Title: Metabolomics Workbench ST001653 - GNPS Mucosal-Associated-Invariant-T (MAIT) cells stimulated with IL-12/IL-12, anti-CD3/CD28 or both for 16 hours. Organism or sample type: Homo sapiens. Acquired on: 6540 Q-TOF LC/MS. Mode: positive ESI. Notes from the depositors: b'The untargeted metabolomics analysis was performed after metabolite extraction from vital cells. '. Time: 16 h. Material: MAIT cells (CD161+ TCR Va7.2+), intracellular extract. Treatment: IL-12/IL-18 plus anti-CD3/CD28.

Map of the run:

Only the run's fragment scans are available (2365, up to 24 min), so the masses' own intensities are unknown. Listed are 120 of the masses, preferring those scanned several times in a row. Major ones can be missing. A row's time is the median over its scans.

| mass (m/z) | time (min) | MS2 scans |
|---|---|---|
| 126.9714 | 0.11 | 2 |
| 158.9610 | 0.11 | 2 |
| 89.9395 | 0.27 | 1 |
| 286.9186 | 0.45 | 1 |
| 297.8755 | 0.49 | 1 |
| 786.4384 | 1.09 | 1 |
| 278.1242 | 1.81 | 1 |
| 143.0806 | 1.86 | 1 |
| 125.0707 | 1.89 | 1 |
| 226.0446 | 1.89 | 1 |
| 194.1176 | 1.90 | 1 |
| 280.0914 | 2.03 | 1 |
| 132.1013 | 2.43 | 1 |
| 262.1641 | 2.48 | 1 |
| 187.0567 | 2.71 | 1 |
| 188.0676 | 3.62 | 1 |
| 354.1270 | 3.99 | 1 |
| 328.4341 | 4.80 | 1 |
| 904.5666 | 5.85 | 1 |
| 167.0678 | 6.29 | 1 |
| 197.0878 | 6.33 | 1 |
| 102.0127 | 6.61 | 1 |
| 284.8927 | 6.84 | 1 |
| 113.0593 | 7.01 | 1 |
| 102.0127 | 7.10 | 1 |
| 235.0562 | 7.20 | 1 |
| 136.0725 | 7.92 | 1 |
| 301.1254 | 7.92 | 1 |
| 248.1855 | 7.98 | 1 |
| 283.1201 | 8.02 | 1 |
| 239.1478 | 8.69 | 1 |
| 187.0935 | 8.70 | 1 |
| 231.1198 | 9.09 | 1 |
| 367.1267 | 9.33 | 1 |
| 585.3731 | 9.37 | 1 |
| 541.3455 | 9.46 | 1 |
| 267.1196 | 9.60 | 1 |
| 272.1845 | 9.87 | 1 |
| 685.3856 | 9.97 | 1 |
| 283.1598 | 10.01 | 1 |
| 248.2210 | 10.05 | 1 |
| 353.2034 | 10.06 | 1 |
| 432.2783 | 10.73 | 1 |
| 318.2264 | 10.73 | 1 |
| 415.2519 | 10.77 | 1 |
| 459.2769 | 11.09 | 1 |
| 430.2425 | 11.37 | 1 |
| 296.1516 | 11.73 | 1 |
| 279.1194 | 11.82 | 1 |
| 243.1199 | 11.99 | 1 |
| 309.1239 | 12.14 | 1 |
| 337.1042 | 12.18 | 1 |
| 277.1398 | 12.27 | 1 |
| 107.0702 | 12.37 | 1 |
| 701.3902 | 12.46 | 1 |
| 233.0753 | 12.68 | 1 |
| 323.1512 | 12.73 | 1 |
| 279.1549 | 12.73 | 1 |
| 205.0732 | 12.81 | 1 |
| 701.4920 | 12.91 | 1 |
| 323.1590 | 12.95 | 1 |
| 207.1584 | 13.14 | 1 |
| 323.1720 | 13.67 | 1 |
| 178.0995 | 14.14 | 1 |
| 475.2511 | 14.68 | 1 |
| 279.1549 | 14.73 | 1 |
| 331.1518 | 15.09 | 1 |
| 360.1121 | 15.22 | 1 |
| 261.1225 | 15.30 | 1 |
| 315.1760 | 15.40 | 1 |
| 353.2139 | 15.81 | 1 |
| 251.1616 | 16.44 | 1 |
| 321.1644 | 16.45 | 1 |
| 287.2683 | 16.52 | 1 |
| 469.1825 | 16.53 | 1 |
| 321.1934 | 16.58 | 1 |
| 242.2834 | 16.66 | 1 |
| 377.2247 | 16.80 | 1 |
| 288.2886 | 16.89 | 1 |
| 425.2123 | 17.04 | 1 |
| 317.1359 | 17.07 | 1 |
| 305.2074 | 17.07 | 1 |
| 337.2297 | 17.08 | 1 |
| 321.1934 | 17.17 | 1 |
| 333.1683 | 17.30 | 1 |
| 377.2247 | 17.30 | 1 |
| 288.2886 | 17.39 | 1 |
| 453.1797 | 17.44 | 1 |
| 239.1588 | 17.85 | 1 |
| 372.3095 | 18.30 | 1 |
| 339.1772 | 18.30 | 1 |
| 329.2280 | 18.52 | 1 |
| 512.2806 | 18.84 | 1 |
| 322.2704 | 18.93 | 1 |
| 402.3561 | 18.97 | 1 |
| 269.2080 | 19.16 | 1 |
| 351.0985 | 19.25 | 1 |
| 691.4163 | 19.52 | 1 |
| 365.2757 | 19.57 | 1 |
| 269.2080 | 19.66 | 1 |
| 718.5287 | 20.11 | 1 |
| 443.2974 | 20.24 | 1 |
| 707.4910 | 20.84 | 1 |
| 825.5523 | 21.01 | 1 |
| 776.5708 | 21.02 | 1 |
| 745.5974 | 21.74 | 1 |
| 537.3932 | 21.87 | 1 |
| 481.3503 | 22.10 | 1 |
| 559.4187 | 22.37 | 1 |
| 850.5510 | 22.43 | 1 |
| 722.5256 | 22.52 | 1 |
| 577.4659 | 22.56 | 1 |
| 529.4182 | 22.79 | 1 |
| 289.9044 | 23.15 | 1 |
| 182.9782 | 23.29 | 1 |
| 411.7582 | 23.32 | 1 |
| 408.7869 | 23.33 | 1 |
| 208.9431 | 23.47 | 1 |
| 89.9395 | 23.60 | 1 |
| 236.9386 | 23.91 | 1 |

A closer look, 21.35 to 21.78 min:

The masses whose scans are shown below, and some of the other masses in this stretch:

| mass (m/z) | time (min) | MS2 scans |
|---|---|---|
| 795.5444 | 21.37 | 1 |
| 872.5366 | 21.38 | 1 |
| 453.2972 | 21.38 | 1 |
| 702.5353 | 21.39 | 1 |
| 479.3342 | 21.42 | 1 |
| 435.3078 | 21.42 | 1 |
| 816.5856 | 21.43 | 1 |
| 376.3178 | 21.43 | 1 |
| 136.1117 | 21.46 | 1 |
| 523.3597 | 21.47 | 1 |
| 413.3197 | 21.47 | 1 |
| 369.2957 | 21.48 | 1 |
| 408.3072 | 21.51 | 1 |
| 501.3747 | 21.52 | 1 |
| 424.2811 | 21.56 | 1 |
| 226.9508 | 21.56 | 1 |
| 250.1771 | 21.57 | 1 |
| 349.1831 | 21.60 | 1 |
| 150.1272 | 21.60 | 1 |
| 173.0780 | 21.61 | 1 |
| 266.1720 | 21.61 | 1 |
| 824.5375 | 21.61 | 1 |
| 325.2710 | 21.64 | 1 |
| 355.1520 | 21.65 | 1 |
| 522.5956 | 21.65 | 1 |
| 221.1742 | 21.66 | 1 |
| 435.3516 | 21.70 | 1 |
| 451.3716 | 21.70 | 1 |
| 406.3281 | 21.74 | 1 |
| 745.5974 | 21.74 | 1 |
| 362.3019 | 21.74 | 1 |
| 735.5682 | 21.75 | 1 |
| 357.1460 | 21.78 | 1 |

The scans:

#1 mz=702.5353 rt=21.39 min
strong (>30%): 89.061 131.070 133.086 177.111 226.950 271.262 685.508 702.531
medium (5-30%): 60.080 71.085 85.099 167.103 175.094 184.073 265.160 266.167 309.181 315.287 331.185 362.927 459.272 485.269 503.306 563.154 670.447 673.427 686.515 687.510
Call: Losses from the precursor: NH3 to 685.508. Ion formula probably C35H76NO12+. Confidence 0.74. Class: Organooxygen compounds.

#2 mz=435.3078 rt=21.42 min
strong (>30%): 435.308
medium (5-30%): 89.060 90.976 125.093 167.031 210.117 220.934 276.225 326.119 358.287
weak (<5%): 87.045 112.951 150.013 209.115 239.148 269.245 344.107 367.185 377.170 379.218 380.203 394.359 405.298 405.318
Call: Losses from the precursor: CH2O to 405.298.

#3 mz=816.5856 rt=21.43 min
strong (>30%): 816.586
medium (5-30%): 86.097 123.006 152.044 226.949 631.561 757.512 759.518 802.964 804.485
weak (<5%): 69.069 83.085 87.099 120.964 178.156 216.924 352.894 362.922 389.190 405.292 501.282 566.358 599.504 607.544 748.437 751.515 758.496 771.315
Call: Losses from the precursor: C3H9N to 757.512. Probably PC O-38:5, C46H84NO7P, as [M+Na]+. This scan alone may not settle the call. Confidence 0.70.

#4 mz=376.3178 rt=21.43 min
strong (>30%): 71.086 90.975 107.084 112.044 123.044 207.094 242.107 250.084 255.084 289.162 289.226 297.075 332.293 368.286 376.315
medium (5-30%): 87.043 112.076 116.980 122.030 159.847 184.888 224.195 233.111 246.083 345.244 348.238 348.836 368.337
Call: Unknown.

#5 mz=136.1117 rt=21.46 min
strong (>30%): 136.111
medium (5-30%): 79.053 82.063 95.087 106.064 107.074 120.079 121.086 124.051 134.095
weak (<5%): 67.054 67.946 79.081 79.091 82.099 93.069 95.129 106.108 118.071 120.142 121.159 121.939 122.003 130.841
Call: Ion formula probably C9H14N+.

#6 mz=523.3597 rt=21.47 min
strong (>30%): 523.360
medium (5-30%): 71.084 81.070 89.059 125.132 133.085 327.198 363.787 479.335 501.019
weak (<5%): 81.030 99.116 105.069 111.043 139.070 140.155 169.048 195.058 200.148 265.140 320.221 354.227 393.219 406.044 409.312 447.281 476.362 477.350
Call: Ion formula probably C30H51O7+. This scan alone may not settle the call.

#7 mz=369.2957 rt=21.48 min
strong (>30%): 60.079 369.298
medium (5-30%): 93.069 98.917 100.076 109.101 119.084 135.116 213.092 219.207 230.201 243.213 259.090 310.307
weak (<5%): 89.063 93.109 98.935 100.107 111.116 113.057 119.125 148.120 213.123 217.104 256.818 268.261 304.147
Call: Unknown.

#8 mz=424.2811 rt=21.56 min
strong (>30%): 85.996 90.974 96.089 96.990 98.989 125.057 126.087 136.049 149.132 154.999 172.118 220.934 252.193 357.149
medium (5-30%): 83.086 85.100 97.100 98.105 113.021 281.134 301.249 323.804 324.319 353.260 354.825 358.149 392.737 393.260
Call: No annotation.

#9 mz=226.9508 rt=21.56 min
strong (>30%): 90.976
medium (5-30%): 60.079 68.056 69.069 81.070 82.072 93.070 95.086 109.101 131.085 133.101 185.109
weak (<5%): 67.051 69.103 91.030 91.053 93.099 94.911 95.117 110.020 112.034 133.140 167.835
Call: Unassigned.

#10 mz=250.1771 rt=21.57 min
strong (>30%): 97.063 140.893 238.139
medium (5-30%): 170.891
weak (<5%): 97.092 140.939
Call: Composition C13H25NNaO2+; not identified further. This ion alone may not settle the call. Much of the strong signal is not assigned to this ion.

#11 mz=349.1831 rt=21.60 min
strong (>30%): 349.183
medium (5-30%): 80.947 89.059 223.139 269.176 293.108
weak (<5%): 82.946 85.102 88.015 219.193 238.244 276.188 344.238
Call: Unassigned.

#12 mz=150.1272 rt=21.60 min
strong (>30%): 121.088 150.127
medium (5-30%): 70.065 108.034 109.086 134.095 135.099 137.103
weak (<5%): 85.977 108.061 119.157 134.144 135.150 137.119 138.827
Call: Composition C10H16N+; not identified further.

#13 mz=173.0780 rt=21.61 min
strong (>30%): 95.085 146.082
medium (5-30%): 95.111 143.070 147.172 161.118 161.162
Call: Unknown.

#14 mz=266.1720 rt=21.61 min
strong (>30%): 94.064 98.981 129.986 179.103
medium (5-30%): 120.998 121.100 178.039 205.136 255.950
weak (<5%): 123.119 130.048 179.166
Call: Not annotated.

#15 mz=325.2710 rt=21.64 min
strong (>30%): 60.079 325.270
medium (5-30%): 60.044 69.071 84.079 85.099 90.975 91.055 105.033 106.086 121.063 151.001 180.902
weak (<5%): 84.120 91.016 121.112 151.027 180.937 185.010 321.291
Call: Unassigned.

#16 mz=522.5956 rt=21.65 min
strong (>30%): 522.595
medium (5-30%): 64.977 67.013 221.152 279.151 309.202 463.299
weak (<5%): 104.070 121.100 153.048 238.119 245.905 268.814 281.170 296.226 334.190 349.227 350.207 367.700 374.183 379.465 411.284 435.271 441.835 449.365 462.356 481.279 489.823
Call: Ion formula probably C36H76N+.

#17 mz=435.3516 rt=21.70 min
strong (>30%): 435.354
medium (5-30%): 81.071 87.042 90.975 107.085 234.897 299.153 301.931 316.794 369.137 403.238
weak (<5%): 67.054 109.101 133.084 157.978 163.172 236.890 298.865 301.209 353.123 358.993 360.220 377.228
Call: Not annotated.

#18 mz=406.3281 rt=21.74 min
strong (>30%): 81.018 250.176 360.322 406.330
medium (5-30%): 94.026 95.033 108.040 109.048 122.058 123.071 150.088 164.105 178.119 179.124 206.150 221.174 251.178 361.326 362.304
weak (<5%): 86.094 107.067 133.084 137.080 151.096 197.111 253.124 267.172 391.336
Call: Losses from the precursor: CH2O2 to 360.322. Formula candidates: C20H44N3O5+ 0.47.

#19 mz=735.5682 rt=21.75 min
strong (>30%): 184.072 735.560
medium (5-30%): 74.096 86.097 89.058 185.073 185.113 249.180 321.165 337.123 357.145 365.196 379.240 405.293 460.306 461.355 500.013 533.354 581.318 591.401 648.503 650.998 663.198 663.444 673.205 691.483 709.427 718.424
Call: No confident match or formula.

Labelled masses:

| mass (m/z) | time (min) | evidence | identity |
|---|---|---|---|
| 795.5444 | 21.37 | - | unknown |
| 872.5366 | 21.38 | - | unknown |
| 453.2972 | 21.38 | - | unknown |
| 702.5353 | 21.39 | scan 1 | tentatively C35H76NO12+, in a PEG-type series, so probably a contaminant |
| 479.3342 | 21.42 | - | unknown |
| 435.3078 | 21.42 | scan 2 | unknown |
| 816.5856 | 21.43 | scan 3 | likely PC O-38:5, C46H84NO7P [M+Na]+ |
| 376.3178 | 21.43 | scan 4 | unknown |
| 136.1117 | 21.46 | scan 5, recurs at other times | tentatively C9H14N+ (perhaps background, or a peak's tail) |
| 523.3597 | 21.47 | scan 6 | tentatively C30H51O7+ |
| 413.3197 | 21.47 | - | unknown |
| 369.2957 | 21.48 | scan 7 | unknown |
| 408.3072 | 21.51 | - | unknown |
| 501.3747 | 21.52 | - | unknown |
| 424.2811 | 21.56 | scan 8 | unknown |
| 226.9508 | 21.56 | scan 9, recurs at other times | unknown (perhaps background, or a peak's tail) |
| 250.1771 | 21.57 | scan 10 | probably C13H25NNaO2+ (the spectrum may be mixed) |
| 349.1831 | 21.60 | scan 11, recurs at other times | unknown (perhaps background, or a peak's tail) |
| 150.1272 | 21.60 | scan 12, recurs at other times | probably C10H16N+ (perhaps background, or a peak's tail) |
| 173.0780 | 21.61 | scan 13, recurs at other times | unknown (perhaps background, or a peak's tail) |
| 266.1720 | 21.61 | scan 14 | unknown |
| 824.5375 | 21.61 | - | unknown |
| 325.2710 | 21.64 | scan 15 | unknown |
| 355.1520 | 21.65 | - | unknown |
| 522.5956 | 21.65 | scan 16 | tentatively C36H76N+ |
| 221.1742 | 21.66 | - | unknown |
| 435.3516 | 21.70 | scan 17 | unknown |
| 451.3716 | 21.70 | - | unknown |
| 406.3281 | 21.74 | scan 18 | unknown |
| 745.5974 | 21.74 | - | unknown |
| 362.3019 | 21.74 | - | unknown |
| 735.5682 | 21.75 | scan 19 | unknown |
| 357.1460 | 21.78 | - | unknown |